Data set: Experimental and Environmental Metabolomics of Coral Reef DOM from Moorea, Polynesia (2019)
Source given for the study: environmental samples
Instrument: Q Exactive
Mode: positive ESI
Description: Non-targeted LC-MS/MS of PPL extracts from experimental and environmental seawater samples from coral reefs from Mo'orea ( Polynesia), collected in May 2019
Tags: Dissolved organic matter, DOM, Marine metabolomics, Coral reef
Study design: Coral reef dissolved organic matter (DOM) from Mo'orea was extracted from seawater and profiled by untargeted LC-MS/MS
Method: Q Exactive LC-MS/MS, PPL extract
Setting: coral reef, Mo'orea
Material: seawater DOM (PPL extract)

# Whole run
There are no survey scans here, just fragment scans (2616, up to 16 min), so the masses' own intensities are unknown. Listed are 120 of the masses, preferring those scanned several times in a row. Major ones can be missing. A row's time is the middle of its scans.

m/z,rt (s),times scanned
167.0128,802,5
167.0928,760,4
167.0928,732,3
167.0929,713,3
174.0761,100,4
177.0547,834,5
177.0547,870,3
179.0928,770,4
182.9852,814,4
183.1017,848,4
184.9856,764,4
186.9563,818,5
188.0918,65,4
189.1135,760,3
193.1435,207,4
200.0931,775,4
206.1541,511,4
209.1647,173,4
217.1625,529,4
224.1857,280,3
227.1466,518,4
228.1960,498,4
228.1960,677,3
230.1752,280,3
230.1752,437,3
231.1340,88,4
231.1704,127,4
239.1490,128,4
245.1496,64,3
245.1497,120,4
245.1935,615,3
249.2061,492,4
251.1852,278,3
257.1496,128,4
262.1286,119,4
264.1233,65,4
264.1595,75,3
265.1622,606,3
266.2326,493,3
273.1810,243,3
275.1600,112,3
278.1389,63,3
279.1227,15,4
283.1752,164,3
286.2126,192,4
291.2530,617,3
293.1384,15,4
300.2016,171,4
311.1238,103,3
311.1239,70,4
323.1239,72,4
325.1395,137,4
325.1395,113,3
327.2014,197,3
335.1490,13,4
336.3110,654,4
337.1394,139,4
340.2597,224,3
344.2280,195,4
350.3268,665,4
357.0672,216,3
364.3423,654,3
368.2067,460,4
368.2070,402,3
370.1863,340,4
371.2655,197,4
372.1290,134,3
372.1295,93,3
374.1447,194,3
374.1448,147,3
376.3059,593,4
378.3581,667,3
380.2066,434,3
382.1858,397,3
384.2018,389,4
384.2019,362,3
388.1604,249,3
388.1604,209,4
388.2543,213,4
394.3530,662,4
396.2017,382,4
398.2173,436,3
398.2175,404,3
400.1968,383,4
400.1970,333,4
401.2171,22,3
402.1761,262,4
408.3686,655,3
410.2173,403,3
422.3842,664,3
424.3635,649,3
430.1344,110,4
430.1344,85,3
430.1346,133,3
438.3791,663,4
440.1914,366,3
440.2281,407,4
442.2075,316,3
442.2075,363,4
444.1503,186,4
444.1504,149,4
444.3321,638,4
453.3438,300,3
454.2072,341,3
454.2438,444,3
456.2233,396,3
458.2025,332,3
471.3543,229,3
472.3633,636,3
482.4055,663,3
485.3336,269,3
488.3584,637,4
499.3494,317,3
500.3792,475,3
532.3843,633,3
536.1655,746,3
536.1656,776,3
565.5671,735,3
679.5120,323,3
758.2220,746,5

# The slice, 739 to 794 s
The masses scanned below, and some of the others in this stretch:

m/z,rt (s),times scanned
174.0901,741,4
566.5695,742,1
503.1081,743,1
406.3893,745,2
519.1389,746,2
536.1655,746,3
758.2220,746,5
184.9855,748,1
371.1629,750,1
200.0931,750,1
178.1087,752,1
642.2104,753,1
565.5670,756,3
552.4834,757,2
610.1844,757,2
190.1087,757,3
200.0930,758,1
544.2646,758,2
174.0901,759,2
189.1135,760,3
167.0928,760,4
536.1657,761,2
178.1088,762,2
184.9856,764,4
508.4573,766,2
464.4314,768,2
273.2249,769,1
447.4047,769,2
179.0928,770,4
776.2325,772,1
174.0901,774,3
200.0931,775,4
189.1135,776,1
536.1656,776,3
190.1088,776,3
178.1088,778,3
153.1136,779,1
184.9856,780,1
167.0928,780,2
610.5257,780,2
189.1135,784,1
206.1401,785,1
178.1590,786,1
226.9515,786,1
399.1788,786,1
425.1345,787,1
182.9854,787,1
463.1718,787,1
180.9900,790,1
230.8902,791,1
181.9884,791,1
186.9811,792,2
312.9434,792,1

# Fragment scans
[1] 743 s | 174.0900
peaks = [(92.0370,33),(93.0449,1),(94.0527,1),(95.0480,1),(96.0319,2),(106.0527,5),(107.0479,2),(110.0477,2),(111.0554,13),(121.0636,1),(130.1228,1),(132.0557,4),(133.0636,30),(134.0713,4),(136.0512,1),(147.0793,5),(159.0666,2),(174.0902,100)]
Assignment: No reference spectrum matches. No confident formula. Precursor loses HCN to 147.0793. Small ions: 134.0713 C7H8N3+, 132.0557 C7H6N3+.

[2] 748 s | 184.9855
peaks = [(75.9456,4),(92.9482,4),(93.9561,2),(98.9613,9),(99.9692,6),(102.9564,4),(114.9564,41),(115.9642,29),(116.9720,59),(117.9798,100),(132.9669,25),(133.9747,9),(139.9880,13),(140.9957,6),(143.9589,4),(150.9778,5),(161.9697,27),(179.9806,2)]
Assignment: Reads as inorganic or metal-containing ion.

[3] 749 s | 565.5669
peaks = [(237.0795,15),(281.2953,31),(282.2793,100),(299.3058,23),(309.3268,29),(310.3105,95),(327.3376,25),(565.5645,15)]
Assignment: [M+H]+ of C36H72N2O2; probably N-[2-(hexadecanoylamino)ethyl]octadecanamide, CCCCCCCCCCCCCCCCCC(=O)NCCNC(=O)CCCCCCCCCCCCCCC or a near isomer. Class: Fatty Acyls.
Annotated peaks: 565.5645 = C36H73N2O2+ (precursor); 327.3376 = C20H43N2O+; 310.3105 = C20H40NO+; 309.3268 = C20H41N2+; 299.3058 = C18H39N2O+; 282.2793 = C18H36NO+; 281.2953 = C18H37N2+

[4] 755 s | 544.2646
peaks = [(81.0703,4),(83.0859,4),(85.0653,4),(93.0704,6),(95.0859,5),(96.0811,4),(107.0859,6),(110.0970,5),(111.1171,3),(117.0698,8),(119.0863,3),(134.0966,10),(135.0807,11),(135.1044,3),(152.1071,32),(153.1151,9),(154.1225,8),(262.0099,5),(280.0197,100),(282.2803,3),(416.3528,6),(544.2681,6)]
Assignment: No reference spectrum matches. No confident formula. Small ions: 154.1225 C9H16NO+, 152.1071 C9H14NO+, 135.0807 C9H11O+, 134.0966 C9H12N+, 117.0698 C9H9+, 107.0859 C8H11+, 93.0704 C7H9+.

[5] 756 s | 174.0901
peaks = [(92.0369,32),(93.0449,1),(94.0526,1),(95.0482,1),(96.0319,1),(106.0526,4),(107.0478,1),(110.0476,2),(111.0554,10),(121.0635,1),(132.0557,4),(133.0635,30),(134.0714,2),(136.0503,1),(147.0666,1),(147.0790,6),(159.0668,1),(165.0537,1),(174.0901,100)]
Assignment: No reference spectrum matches. No confident formula. Precursor loses HCN to 147.0790. Small ions: 134.0714 C7H8N3+, 132.0557 C7H6N3+.

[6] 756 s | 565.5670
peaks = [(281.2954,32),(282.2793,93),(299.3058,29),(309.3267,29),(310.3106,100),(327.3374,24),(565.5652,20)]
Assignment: [M+H]+ of C36H72N2O2; probably N-[2-(hexadecanoylamino)ethyl]octadecanamide, CCCCCCCCCCCCCCCCCC(=O)NCCNC(=O)CCCCCCCCCCCCCCC or a near isomer. Class: Fatty Acyls.
Annotated peaks: 565.5652 = C36H73N2O2+ (precursor); 327.3374 = C20H43N2O+; 310.3106 = C20H40NO+; 309.3267 = C20H41N2+; 299.3058 = C18H39N2O+; 282.2793 = C18H36NO+; 281.2954 = C18H37N2+

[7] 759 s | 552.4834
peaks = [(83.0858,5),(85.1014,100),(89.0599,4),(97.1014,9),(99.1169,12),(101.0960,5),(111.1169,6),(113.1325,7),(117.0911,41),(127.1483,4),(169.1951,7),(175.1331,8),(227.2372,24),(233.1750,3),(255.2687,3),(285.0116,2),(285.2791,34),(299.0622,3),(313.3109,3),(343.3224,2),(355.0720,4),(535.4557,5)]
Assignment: [M+NH4]+ of C30H62O7; a weak lead is CCCCCCCCCCCCOCC(C)OCC(C)OCC(C)OCC(C)OCC(C)OCC(C)O or something close to it. Class: Organooxygen compounds.
Annotated peaks: 535.4557 = C30H63O7+; 285.2791 = C18H37O2+; 227.2372 = C15H31O+; 175.1331 = C9H19O3+; 169.1951 = C12H25+; 117.0911 = C6H13O2+; 113.1325 = C8H17+; 111.1169 = C8H15+; 101.0960 = C6H13O+; 99.1169 = C7H15+; 97.1014 = C7H13+; 85.1014 = C6H13+; 83.0858 = C6H11+

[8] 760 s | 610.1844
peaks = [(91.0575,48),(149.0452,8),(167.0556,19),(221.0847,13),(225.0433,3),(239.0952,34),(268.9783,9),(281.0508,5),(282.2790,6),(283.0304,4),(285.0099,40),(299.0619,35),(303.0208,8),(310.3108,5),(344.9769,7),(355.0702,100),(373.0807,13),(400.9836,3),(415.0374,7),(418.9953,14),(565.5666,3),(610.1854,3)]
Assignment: Reads as siloxane background ion.

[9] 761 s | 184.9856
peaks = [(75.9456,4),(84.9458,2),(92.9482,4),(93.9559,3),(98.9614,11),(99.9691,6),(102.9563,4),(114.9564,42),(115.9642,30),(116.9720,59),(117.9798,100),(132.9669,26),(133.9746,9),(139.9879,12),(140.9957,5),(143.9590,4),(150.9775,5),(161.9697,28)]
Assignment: Reads as inorganic or metal-containing ion.

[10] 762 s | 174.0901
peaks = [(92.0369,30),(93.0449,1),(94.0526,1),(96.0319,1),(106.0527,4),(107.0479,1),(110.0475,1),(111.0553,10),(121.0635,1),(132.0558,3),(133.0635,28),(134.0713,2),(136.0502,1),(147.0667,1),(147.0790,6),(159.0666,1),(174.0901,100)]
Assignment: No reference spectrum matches. No confident formula. Precursor loses HCN to 147.0790. Small ions: 134.0713 C7H8N3+, 132.0558 C7H6N3+.

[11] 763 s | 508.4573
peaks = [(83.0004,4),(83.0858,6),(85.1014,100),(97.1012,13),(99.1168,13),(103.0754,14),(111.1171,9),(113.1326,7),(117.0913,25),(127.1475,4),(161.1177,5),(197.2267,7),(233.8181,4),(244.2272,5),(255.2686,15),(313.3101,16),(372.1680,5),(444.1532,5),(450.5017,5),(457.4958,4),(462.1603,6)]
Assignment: Tentative composition C28H62NO6+. A better scan would help confirm this.
Annotated peaks: 255.2686 = C17H35O+; 244.2272 = C14H30NO2+; 197.2267 = C14H29+; 161.1177 = C8H17O3+; 117.0913 = C6H13O2+; 113.1326 = C8H17+; 111.1171 = C8H15+; 103.0754 = C5H11O2+; 99.1168 = C7H15+; 97.1012 = C7H13+; 85.1014 = C6H13+; 83.0858 = C6H11+
Chance of each structure for C28H58O6 [M+NH4]+: 2-[2-[2-[2-(2-octadecoxyethoxy)ethoxy]ethoxy]ethoxy]ethanol, CCCCCCCCCCCCCCCCCCOCCOCCOCCOCCOCCO (23%); something else (77%)

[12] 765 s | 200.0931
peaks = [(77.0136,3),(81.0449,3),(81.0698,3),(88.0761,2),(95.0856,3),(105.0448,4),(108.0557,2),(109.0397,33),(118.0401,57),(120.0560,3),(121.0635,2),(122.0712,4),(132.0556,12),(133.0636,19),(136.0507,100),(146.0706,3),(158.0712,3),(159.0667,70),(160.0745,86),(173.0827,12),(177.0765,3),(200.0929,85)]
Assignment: The ion is C10H10N5+.
Annotated peaks: 200.0929 = C10H10N5+ (precursor); 173.0827 = C9H9N4+; 160.0745 = C8H8N4+•; 159.0667 = C8H7N4+; 133.0636 = C7H7N3+•; 132.0556 = C7H6N3+; 122.0712 = C6H8N3+; 118.0401 = C6H4N3+

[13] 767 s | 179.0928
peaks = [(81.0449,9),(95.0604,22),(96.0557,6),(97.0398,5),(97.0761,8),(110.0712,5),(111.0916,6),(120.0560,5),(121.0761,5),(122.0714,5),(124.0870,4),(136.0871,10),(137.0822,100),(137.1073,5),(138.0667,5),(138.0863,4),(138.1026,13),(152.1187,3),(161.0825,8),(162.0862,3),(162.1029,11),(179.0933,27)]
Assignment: Likely formula C8H10N4O ([M+H]+, ion C8H11N4O+).
Annotated peaks: 179.0933 = C8H11N4O+ (precursor); 161.0825 = C8H9N4+; 138.0667 = C6H8N3O+; 137.0822 = C6H9N4+; 136.0871 = C7H10N3+; 124.0870 = C6H10N3+; 122.0714 = C6H8N3+; 121.0761 = C7H9N2+; 120.0560 = C6H6N3+; 111.0916 = C6H11N2+; 110.0712 = C5H8N3+; 97.0761 = C5H9N2+; 97.0398 = C4H5N2O+; 96.0557 = C4H6N3+; 95.0604 = C5H7N2+; 81.0449 = C4H5N2+

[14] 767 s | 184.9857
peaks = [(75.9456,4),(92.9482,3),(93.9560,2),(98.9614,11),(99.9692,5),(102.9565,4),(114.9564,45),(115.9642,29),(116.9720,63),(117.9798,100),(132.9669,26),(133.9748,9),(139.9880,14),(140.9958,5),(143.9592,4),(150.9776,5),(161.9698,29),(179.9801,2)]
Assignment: Reads as inorganic or metal-containing ion.

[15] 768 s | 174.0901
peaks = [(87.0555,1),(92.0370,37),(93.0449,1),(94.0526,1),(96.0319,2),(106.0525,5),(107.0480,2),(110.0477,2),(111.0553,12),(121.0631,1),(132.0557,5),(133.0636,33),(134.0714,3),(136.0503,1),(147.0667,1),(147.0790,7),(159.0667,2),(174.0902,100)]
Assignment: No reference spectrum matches. No confident formula. Precursor loses HCN to 147.0790. Small ions: 134.0714 C7H8N3+, 132.0557 C7H6N3+.

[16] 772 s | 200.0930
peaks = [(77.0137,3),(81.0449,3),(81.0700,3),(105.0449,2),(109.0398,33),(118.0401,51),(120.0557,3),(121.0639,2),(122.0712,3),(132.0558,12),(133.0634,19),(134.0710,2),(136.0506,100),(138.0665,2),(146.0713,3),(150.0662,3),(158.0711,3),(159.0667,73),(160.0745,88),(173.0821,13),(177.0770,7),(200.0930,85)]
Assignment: The ion is C10H10N5+.
Annotated peaks: 200.0930 = C10H10N5+ (precursor); 173.0821 = C9H9N4+; 160.0745 = C8H8N4+•; 159.0667 = C8H7N4+; 133.0634 = C7H7N3+•; 132.0558 = C7H6N3+; 118.0401 = C6H4N3+

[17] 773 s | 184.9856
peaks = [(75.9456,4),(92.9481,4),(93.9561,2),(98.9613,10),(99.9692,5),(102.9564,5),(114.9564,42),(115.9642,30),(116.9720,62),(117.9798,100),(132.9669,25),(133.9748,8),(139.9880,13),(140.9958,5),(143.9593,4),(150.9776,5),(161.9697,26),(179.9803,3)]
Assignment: Reads as inorganic or metal-containing ion.

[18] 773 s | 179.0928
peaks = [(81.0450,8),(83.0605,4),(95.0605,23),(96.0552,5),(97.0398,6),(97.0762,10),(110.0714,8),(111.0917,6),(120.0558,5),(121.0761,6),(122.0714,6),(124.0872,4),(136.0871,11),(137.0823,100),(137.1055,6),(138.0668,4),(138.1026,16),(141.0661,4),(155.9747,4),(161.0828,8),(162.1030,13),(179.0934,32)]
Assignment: Likely formula C8H10N4O ([M+H]+, ion C8H11N4O+).
Annotated peaks: 179.0934 = C8H11N4O+ (precursor); 161.0828 = C8H9N4+; 138.0668 = C6H8N3O+; 137.0823 = C6H9N4+; 136.0871 = C7H10N3+; 124.0872 = C6H10N3+; 122.0714 = C6H8N3+; 121.0761 = C7H9N2+; 120.0558 = C6H6N3+; 111.0917 = C6H11N2+; 110.0714 = C5H8N3+; 97.0762 = C5H9N2+; 97.0398 = C4H5N2O+; 96.0552 = C4H6N3+; 95.0605 = C5H7N2+; 81.0450 = C4H5N2+

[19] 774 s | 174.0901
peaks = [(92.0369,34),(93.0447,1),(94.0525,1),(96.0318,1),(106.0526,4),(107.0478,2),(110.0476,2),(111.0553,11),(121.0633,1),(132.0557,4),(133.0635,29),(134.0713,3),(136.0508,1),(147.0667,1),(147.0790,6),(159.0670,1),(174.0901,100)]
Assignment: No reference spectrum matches. No confident formula. Precursor loses HCN to 147.0790. Small ions: 134.0713 C7H8N3+, 132.0557 C7H6N3+.

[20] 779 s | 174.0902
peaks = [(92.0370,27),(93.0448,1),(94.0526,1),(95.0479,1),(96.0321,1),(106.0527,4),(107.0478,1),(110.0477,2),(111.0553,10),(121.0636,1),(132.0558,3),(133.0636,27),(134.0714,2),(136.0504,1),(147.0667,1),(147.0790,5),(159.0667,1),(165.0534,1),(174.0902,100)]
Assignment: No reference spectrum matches. No confident formula. Precursor loses HCN to 147.0790. Small ions: 134.0714 C7H8N3+, 132.0558 C7H6N3+.

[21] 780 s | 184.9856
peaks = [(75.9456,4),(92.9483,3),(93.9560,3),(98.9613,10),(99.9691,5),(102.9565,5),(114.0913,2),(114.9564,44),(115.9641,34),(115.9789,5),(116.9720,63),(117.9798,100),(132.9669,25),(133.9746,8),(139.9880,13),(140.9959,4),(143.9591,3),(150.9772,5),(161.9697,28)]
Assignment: Reads as inorganic or metal-containing ion.

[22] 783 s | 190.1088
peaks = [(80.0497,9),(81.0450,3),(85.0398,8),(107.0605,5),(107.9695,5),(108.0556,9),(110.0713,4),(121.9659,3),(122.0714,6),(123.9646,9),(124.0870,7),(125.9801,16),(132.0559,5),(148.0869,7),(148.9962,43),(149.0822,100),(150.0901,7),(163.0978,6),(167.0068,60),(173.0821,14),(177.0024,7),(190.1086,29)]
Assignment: The ion is C9H12N5+. A better scan would help confirm this.

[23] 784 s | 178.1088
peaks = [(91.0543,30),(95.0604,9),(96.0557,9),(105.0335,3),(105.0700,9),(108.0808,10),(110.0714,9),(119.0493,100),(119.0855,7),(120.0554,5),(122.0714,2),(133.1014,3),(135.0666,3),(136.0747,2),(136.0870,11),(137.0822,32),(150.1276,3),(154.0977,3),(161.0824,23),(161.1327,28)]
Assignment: The ion is C8H12N5+.

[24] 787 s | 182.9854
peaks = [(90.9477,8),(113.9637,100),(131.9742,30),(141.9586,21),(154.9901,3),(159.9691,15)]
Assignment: Reads as inorganic or metal-containing ion.

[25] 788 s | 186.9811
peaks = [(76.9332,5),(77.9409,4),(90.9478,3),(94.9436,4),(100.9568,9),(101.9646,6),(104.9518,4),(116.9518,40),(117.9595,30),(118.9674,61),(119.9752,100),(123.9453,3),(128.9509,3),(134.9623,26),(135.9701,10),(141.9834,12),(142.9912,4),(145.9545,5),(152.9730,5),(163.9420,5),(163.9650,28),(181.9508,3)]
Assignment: Reads as inorganic or metal-containing ion.

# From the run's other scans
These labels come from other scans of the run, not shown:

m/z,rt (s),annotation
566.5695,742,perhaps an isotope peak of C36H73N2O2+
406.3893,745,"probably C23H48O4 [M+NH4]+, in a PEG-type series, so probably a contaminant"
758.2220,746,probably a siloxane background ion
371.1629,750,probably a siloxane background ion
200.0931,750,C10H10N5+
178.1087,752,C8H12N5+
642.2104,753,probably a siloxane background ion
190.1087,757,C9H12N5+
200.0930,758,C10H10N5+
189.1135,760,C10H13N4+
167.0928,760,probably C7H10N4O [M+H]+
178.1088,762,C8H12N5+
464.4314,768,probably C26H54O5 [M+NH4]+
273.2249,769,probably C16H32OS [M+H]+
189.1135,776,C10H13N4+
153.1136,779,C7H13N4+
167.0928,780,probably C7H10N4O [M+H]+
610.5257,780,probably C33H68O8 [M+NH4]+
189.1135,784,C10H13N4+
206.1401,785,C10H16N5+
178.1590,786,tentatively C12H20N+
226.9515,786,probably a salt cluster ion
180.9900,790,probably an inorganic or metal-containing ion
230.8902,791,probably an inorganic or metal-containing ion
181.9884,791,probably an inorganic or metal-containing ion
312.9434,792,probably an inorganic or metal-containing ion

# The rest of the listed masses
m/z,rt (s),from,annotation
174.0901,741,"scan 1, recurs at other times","unassigned (perhaps background, or a peak's tail)"
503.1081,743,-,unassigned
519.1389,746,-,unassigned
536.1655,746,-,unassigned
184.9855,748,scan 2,probably an inorganic or metal-containing ion
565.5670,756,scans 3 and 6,"likely N-[2-(hexadecanoylamino)ethyl]octadecanamide or an isomer, C36H72N2O2 [M+H]+, usually a lab contaminant"
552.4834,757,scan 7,"tentatively CCCCCCCCCCCCOCC(C)OCC(C)OCC(C)OCC(C)OCC(C)OCC(C)O or an isomer, C30H62O7 [M+NH4]+, usually a lab contaminant"
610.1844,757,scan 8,probably a siloxane background ion
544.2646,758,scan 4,unassigned
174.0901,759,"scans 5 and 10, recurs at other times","unassigned (perhaps background, or a peak's tail)"
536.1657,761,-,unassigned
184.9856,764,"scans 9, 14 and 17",probably an inorganic or metal-containing ion
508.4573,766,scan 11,tentatively C28H62NO6+
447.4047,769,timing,probably [M+H]+ of the molecule that gives 464.4314 (C26H54O5)
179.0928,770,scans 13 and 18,probably C8H10N4O [M+H]+
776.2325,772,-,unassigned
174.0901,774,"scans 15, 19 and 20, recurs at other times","unassigned (perhaps background, or a peak's tail)"
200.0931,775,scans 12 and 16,C10H10N5+
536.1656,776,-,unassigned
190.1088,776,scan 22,probably C9H12N5+
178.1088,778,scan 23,probably C8H12N5+
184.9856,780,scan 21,probably an inorganic or metal-containing ion
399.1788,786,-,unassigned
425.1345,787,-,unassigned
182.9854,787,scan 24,probably an inorganic or metal-containing ion
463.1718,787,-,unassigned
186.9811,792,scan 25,probably an inorganic or metal-containing ion

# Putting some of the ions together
- At 768 s, 2 masses probably come from one molecule, C26H54O5: 464.4314 [M+NH4]+ and 447.4047 [M+H]+.